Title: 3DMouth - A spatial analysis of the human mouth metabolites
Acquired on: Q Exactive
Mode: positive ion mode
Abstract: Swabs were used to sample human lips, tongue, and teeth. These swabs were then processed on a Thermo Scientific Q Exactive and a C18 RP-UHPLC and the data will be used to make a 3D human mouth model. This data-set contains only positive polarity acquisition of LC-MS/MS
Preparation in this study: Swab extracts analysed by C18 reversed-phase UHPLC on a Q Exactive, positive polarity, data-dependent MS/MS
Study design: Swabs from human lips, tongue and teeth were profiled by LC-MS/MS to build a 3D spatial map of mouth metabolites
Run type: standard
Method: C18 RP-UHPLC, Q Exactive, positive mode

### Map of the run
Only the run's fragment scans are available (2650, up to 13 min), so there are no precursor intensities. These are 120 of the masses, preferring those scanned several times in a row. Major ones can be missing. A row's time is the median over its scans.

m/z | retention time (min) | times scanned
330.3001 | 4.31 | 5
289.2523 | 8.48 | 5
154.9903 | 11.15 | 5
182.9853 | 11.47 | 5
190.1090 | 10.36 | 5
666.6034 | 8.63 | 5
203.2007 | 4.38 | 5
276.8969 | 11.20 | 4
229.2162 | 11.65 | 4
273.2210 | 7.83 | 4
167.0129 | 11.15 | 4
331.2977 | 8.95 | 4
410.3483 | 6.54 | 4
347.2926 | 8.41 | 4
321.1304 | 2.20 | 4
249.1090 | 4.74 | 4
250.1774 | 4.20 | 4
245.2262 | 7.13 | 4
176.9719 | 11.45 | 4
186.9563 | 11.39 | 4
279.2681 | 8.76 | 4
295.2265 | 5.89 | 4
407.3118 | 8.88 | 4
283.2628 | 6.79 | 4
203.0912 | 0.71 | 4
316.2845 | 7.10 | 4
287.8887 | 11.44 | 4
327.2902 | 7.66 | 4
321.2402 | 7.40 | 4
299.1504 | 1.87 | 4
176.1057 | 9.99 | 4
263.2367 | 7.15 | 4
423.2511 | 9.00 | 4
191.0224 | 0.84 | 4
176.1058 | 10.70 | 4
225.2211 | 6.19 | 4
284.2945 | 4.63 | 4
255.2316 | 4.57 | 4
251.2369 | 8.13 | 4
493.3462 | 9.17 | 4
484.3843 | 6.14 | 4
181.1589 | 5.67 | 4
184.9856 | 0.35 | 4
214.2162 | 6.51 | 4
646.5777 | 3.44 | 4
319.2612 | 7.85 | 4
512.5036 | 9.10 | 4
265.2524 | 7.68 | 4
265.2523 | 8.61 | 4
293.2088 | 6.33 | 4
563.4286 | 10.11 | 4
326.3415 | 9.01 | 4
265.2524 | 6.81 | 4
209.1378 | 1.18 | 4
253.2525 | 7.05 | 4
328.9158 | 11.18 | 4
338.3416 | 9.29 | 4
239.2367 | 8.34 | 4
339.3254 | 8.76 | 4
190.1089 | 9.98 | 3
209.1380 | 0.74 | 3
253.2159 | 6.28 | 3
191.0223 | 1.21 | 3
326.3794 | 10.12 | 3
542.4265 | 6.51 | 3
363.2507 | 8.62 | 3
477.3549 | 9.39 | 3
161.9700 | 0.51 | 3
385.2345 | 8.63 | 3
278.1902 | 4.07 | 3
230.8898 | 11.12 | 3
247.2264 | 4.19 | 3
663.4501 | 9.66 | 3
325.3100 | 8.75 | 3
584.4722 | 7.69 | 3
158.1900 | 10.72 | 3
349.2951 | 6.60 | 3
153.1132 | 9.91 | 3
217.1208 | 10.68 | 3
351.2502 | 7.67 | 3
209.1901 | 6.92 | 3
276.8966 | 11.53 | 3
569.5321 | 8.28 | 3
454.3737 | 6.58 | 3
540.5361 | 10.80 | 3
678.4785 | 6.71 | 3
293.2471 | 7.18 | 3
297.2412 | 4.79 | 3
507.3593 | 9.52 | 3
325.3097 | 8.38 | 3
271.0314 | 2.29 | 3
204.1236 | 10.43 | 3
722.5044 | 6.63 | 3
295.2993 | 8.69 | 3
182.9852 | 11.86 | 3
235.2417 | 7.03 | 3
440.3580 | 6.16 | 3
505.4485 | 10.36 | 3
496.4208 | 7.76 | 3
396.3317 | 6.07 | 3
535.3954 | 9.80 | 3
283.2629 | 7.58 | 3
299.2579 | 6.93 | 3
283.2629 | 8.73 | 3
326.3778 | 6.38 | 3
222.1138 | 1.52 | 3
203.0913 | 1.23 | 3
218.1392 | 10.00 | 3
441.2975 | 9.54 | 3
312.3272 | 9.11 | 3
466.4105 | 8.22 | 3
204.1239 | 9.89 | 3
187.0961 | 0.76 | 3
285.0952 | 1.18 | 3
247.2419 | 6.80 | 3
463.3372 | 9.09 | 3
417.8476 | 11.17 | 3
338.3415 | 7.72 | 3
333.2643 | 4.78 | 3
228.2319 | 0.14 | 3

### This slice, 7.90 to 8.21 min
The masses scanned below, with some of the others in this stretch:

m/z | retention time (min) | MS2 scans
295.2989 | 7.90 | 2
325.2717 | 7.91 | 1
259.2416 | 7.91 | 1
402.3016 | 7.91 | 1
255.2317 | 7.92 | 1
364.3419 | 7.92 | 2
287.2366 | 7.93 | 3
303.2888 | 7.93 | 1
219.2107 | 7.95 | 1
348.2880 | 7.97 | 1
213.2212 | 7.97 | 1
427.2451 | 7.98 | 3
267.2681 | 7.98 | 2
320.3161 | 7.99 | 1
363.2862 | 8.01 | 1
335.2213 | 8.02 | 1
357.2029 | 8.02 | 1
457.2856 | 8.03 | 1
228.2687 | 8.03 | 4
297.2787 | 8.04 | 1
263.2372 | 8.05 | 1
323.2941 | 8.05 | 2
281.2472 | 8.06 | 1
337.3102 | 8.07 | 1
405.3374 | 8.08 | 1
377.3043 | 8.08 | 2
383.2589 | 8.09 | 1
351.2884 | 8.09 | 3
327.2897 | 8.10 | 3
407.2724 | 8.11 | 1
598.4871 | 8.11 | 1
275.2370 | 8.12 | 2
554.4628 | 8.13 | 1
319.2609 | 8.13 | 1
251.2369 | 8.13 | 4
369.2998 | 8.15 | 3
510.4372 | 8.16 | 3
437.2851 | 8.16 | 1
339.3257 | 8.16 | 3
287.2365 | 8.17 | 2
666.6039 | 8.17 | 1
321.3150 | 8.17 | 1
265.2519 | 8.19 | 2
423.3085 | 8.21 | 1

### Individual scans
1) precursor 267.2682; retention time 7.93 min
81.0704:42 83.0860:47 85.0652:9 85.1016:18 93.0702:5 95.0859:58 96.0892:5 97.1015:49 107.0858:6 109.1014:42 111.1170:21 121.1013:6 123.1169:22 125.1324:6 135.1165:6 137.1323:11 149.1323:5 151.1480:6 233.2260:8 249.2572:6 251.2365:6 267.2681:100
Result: Ion formula C18H35O+; adduct and structure open. Confidence 1.00.
Peak formulas, by exact mass: 267.2681 precursor | 251.2365 C17H31O+ loss of CH4 | 249.2572 C18H33+ loss of H2O | 233.2260 C17H29+ | 151.1480 C11H19+ | 137.1323 C10H17+ | 135.1165 C10H15+ | 125.1324 C9H17+ | 121.1013 C9H13+ | 111.1170 C8H15+ | 109.1014 C8H13+ | 107.0858 C8H11+ | 97.1015 C7H13+ | 95.0859 C7H11+ | 93.0702 C7H9+ | 85.1016 C6H13+ | 85.0652 C5H9O+ | 83.0860 C6H11+ | 81.0704 C6H9+

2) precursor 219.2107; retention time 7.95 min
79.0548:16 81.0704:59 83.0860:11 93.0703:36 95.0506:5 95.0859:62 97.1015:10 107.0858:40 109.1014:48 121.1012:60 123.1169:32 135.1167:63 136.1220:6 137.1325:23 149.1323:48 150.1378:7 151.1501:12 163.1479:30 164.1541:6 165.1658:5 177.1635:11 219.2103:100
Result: Ion formula C16H27+; adduct and structure open. Confidence 1.00.
Peak formulas, by exact mass: 219.2103 precursor | 177.1635 C13H21+ loss of C3H6 | 163.1479 C12H19+ loss of C4H8 | 149.1323 C11H17+ loss of C5H10 | 137.1325 C10H17+ loss of C6H10 | 135.1167 C10H15+ loss of C6H12 | 121.1012 C9H13+ loss of C7H14 | 109.1014 C8H13+ | 107.0858 C8H11+ | 97.1015 C7H13+ | 95.0859 C7H11+ | 93.0703 C7H9+ | 83.0860 C6H11+ | 81.0704 C6H9+ | 79.0548 C6H7+

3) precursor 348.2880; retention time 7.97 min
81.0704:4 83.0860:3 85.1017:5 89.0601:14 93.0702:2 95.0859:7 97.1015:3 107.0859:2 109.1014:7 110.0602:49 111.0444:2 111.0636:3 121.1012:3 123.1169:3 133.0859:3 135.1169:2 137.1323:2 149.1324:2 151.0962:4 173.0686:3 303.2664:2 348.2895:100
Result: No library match. Formula candidates: C22H38NO2+ 0.26. Fragments with one fitting formula: 133.0859 C6H13O3+, 121.1012 C9H13+, 110.0602 C6H8NO+, 109.1014 C8H13+, 97.1015 C7H13+, 95.0859 C7H11+, 89.0601 C4H9O2+, 85.1017 C6H13+, 83.0860 C6H11+, 81.0704 C6H9+.

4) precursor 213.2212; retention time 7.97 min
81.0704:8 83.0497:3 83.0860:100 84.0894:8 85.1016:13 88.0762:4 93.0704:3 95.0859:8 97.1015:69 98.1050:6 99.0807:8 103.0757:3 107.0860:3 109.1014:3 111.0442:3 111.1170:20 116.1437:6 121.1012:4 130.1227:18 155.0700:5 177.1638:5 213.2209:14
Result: C14H29O+; most likely C14H28O as [M+H]+. No structure assigned. Confidence 0.73.
Peak formulas, by exact mass: 213.2209 precursor | 111.1170 C8H15+ | 99.0807 C6H11O+ | 97.1015 C7H13+ | 95.0859 C7H11+ | 85.1016 C6H13+ | 83.0860 C6H11+ | 81.0704 C6H9+

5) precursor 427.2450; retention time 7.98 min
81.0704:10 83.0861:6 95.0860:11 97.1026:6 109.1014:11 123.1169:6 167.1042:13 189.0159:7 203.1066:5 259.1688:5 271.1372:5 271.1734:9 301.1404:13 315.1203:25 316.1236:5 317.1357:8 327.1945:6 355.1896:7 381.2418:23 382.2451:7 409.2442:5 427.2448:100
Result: Tentative composition C24H36NaO5+. Confidence 0.83.
Peak formulas, by exact mass: 427.2448 precursor | 381.2418 C23H34NaO3+ loss of CH2O2 | 327.1945 C19H28NaO3+ | 317.1357 C16H22NaO5+ | 315.1203 C16H20NaO5+ | 301.1404 C16H22NaO4+ | 259.1688 C17H23O2+ | 203.1066 C13H15O2+ | 189.0159 C8H6NaO4+ | 167.1042 C8H16NaO2+ | 109.1014 C8H13+ | 95.0860 C7H11+ | 83.0861 C6H11+ | 81.0704 C6H9+

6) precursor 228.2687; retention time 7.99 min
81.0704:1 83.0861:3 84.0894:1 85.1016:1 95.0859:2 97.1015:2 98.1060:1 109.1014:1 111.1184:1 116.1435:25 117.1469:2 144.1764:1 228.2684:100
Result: Ion formula C15H34N+; adduct and structure open. Confidence 0.98. Likely class: Organonitrogen compounds.
Peak formulas, by exact mass: 228.2684 precursor | 116.1435 C7H18N+ | 97.1015 C7H13+ | 85.1016 C6H13+ | 83.0861 C6H11+

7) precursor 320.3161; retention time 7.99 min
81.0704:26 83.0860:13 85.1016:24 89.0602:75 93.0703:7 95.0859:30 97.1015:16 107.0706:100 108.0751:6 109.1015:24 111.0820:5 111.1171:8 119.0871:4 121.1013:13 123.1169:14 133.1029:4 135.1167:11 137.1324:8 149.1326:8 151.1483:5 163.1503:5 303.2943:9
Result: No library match. Formula: undetermined. Fragments with one fitting formula: 111.1171 C8H15+, 109.1015 C8H13+, 107.0706 C4H11O3+, 97.1015 C7H13+, 95.0859 C7H11+, 93.0703 C7H9+, 89.0602 C4H9O2+, 85.1016 C6H13+, 83.0860 C6H11+, 81.0704 C6H9+.

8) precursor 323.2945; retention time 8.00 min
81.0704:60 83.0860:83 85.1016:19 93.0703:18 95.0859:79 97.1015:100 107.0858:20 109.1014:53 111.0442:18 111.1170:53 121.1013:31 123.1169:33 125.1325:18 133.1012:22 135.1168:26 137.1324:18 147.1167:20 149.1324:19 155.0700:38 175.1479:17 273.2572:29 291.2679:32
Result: Ion formula C21H39O2+; adduct and structure open. Confidence 1.00.
Peak formulas, by exact mass: 291.2679 C20H35O+ loss of CH4O | 273.2572 C20H33+ | 175.1479 C13H19+ | 149.1324 C11H17+ | 147.1167 C11H15+ | 137.1324 C10H17+ | 135.1168 C10H15+ | 133.1012 C10H13+ | 125.1325 C9H17+ | 121.1013 C9H13+ | 111.1170 C8H15+ | 111.0442 C6H7O2+ | 109.1014 C8H13+ | 107.0858 C8H11+ | 97.1015 C7H13+ | 95.0859 C7H11+ | 93.0703 C7H9+ | 85.1016 C6H13+ | 83.0860 C6H11+ | 81.0704 C6H9+

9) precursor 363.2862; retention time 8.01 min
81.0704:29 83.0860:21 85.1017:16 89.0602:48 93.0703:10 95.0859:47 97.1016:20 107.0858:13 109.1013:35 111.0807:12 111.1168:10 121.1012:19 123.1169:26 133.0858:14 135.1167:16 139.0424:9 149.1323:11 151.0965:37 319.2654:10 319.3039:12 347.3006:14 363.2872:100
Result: Tentative composition C21H40NaO3+. Another ion of the same compound would help confirm this. Confidence 0.86.
Peak formulas, by exact mass: 363.2872 precursor | 149.1323 C11H17+ | 135.1167 C10H15+ | 121.1012 C9H13+ | 111.1168 C8H15+ | 111.0807 C7H11O+ | 109.1013 C8H13+ | 107.0858 C8H11+ | 97.1016 C7H13+ | 95.0859 C7H11+ | 93.0703 C7H9+ | 85.1017 C6H13+ | 83.0860 C6H11+ | 81.0704 C6H9+

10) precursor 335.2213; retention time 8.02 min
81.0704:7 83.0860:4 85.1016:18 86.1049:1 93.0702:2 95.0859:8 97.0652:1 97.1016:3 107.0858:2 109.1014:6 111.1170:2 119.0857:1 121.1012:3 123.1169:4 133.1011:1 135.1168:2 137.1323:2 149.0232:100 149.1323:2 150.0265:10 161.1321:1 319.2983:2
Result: Tentative composition C20H31O4+. Confidence 0.70.
Peak formulas, by exact mass: 149.0232 C8H5O3+ | 109.1014 C8H13+ | 95.0859 C7H11+ | 85.1016 C6H13+ | 81.0704 C6H9+

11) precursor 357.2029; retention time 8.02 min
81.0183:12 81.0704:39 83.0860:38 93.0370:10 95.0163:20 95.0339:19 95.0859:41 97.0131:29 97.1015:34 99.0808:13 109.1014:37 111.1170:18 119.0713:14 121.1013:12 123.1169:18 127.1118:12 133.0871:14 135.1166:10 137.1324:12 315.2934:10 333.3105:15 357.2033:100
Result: Tentative composition C20H30NaO4+. Confidence 0.59.
Peak formulas, by exact mass: 357.2033 precursor | 137.1324 C10H17+ | 135.1166 C10H15+ | 127.1118 C8H15O+ | 121.1013 C9H13+ | 119.0713 C5H11O3+ | 111.1170 C8H15+ | 109.1014 C8H13+ | 99.0808 C6H11O+ | 97.1015 C7H13+ | 95.0859 C7H11+ | 95.0339 C2H7O4+ | 83.0860 C6H11+ | 81.0704 C6H9+

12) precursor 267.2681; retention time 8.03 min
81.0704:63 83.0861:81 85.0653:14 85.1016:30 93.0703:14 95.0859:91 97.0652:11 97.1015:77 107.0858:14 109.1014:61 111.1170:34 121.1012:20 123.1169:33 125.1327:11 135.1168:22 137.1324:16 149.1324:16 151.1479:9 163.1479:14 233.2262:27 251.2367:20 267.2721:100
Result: [M+H]+ of C18H34O. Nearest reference: FOH 18:2; the fit is partial.
Peak formulas, by exact mass: 251.2367 C17H31O+ loss of CH4 | 151.1479 C11H19+ | 137.1324 C10H17+ | 125.1327 C9H17+ | 121.1012 C9H13+ | 111.1170 C8H15+ | 109.1014 C8H13+ | 97.1015 C7H13+ | 95.0859 C7H11+ | 85.1016 C6H13+ | 85.0653 C5H9O+ | 83.0861 C6H11+ | 81.0704 C6H9+

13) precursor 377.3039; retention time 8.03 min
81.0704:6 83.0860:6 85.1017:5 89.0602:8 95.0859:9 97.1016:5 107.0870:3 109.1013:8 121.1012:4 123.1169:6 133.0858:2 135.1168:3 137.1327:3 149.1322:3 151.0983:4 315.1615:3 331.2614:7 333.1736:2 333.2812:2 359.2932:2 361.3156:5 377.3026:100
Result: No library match. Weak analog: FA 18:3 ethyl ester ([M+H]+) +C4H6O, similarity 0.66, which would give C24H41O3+. Formula: undetermined. Mass differences fit H2O to 359.2932. Fragments with one fitting formula: 151.0983 C7H11N4+, 149.1322 C11H17+, 137.1327 C10H17+, 135.1168 C10H15+, 121.1012 C9H13+, 109.1013 C8H13+, 97.1016 C7H13+, 95.0859 C7H11+, 89.0602 C4H9O2+, 85.1017 C6H13+, 83.0860 C6H11+, 81.0704 C6H9+.

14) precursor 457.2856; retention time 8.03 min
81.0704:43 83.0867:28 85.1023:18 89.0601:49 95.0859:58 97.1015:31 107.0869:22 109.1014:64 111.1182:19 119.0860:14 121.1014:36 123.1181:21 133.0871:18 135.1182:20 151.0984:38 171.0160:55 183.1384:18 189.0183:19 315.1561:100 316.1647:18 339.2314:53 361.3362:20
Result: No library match. Formula: undetermined. Fragments with one fitting formula: 121.1014 C9H13+, 119.0860 C9H11+, 109.1014 C8H13+, 97.1015 C7H13+, 95.0859 C7H11+, 89.0601 C4H9O2+, 81.0704 C6H9+.

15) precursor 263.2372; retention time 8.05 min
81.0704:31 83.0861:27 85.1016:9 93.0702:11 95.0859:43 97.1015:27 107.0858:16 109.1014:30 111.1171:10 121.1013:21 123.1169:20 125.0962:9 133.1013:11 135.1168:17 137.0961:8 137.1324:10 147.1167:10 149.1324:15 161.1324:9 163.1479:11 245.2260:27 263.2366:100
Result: Ion formula C18H31O+; adduct and structure open. Confidence 1.00.
Peak formulas, by exact mass: 263.2366 precursor | 245.2260 C18H29+ loss of H2O | 163.1479 C12H19+ | 161.1324 C12H17+ | 149.1324 C11H17+ | 147.1167 C11H15+ | 137.1324 C10H17+ | 137.0961 C9H13O+ | 135.1168 C10H15+ | 133.1013 C10H13+ | 125.0962 C8H13O+ | 121.1013 C9H13+ | 111.1171 C8H15+ | 109.1014 C8H13+ | 107.0858 C8H11+ | 97.1015 C7H13+ | 95.0859 C7H11+ | 93.0702 C7H9+ | 85.1016 C6H13+ | 83.0861 C6H11+ | 81.0704 C6H9+

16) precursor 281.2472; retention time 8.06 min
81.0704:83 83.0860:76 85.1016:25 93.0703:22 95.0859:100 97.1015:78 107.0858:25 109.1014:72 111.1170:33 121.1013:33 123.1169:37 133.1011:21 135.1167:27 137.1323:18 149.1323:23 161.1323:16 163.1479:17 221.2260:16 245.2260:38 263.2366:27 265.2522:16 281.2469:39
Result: Ion formula C18H33O2+; adduct and structure open. Confidence 1.00.
Peak formulas, by exact mass: 281.2469 precursor | 263.2366 C18H31O+ loss of H2O | 245.2260 C18H29+ loss of 2 H2O | 221.2260 C16H29+ loss of C2H4O2 | 163.1479 C12H19+ | 149.1323 C11H17+ | 137.1323 C10H17+ | 135.1167 C10H15+ | 133.1011 C10H13+ | 121.1013 C9H13+ | 111.1170 C8H15+ | 109.1014 C8H13+ | 107.0858 C8H11+ | 97.1015 C7H13+ | 95.0859 C7H11+ | 93.0703 C7H9+ | 85.1016 C6H13+ | 83.0860 C6H11+ | 81.0704 C6H9+

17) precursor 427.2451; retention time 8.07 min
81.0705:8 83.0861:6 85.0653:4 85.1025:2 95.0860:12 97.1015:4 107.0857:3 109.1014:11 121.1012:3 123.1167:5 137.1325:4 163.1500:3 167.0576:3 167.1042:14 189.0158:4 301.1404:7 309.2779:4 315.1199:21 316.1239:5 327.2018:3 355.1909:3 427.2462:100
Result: C24H36NaO5+; most likely C24H36O5 as [M+Na]+. No structure assigned. Confidence 0.91.
Peak formulas, by exact mass: 427.2462 precursor | 315.1199 C16H20NaO5+ | 301.1404 C16H22NaO4+ | 189.0158 C8H6NaO4+ | 167.1042 C8H16NaO2+ | 137.1325 C10H17+ | 121.1012 C9H13+ | 109.1014 C8H13+ | 107.0857 C8H11+ | 97.1015 C7H13+ | 95.0860 C7H11+ | 85.0653 C5H9O+ | 83.0861 C6H11+ | 81.0705 C6H9+

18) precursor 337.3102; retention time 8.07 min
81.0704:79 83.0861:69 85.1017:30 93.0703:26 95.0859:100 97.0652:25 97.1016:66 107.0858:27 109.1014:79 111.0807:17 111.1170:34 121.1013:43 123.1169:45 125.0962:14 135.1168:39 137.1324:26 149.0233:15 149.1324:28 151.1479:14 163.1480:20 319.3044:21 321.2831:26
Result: A weak lead: FA 22:1;O, C22H42O3, [M+H-H2O]+. Confidence 0.55.
Peak formulas, by exact mass: 163.1480 C12H19+ | 151.1479 C11H19+ | 149.1324 C11H17+ | 137.1324 C10H17+ | 135.1168 C10H15+ | 125.0962 C8H13O+ | 121.1013 C9H13+ | 111.1170 C8H15+ | 111.0807 C7H11O+ | 109.1014 C8H13+ | 107.0858 C8H11+ | 97.1016 C7H13+ | 97.0652 C6H9O+ | 95.0859 C7H11+ | 93.0703 C7H9+ | 85.1017 C6H13+ | 83.0861 C6H11+ | 81.0704 C6H9+

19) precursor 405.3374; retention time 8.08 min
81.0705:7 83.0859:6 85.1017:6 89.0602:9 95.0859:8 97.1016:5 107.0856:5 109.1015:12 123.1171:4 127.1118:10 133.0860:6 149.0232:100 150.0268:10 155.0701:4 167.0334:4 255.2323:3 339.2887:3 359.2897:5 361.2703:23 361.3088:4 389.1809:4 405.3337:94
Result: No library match. Formula: undetermined. Fragments with one fitting formula: 133.0860 C6H13O3+, 127.1118 C8H15O+, 109.1015 C8H13+, 97.1016 C7H13+, 95.0859 C7H11+, 89.0602 C4H9O2+, 85.1017 C6H13+, 83.0859 C6H11+, 81.0705 C6H9+.

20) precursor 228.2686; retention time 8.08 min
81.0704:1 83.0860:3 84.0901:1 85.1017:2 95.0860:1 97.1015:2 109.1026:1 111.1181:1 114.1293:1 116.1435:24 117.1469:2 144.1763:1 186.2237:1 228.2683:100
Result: Ion formula C15H34N+; adduct and structure open. Confidence 0.98. Likely class: Organonitrogen compounds.
Peak formulas, by exact mass: 228.2683 precursor | 116.1435 C7H18N+ | 97.1015 C7H13+ | 85.1017 C6H13+ | 83.0860 C6H11+

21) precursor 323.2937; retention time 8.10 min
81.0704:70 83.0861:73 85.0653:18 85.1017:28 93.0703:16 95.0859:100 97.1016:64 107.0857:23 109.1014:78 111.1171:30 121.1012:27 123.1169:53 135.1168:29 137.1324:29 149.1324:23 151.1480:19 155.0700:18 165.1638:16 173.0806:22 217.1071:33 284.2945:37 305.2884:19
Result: A weak lead: FA 21:1;O, C21H40O3, [M+H-H2O]+. Confidence 0.50.
Peak formulas, by exact mass: 165.1638 C12H21+ | 151.1480 C11H19+ | 149.1324 C11H17+ | 137.1324 C10H17+ | 135.1168 C10H15+ | 121.1012 C9H13+ | 111.1171 C8H15+ | 109.1014 C8H13+ | 107.0857 C8H11+ | 97.1016 C7H13+ | 95.0859 C7H11+ | 93.0703 C7H9+ | 85.1017 C6H13+ | 85.0653 C5H9O+ | 83.0861 C6H11+ | 81.0704 C6H9+

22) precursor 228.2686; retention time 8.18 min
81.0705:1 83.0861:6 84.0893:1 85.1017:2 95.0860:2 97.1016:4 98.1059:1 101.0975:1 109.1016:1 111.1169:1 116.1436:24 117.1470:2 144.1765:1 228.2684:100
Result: Ion formula C15H34N+; adduct and structure open. Confidence 0.98.
Peak formulas, by exact mass: 228.2684 precursor | 116.1436 C7H18N+ | 111.1169 C8H15+ | 97.1016 C7H13+ | 85.1017 C6H13+ | 83.0861 C6H11+

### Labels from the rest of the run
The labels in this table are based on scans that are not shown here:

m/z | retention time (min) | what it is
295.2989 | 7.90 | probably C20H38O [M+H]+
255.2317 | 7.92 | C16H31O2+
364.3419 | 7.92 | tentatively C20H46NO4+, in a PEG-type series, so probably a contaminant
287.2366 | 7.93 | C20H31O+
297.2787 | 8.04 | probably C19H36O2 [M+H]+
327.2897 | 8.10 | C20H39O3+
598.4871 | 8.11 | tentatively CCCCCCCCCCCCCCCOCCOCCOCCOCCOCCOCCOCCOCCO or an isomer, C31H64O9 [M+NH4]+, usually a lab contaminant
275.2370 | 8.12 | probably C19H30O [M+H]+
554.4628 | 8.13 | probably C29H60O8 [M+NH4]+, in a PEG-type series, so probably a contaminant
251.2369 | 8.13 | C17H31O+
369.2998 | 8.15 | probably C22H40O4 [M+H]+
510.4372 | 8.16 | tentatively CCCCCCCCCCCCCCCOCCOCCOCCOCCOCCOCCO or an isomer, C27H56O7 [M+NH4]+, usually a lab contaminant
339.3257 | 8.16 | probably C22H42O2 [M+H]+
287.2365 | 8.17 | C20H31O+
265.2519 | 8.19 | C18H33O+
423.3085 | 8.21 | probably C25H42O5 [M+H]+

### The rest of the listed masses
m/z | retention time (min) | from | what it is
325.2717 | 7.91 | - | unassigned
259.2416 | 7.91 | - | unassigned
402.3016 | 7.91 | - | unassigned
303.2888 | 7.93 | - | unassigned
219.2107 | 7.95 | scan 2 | C16H27+
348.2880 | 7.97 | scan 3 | unassigned
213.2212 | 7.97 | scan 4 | probably C14H28O [M+H]+
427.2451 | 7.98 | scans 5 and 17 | probably C24H36O5 [M+Na]+
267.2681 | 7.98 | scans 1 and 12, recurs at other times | tentatively FOH 18:2 or an isomer, C18H34O [M+H]+ (perhaps background, or a peak's tail)
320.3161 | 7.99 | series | likely an ethoxylated polymer, one of a series 44.026 Da apart in neutral mass
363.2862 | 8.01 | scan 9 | tentatively C21H40NaO3+
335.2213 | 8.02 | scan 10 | tentatively C20H31O4+
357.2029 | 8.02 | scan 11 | tentatively C20H30NaO4+
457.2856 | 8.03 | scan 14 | unassigned
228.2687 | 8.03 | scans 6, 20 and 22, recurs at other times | C15H34N+ (perhaps background, or a peak's tail)
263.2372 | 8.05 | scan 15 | C18H31O+
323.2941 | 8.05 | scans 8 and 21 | tentatively FA 21:1;O, C21H40O3 [M+H-H2O]+
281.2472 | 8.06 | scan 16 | C18H33O2+
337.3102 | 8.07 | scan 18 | tentatively FA 22:1;O, C22H42O3 [M+H-H2O]+
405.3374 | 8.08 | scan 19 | unassigned
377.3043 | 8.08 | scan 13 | unassigned
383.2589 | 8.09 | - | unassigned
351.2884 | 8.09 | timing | probably [M+H-H2O]+ of the molecule that gives 369.2998 (C22H40O4)
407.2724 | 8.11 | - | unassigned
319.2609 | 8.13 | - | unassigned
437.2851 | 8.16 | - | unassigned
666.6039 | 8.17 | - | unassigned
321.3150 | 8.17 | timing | probably [M+H-H2O]+ of the molecule that gives 339.3257 (C22H42O2)

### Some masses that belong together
- At 8.15 min, 2 masses probably come from one molecule, C22H40O4: 369.2998 [M+H]+ and 351.2884 [M+H-H2O]+.
- At 8.16 min, 2 masses probably come from one molecule, C22H42O2: 339.3257 [M+H]+ and 321.3150 [M+H-H2O]+.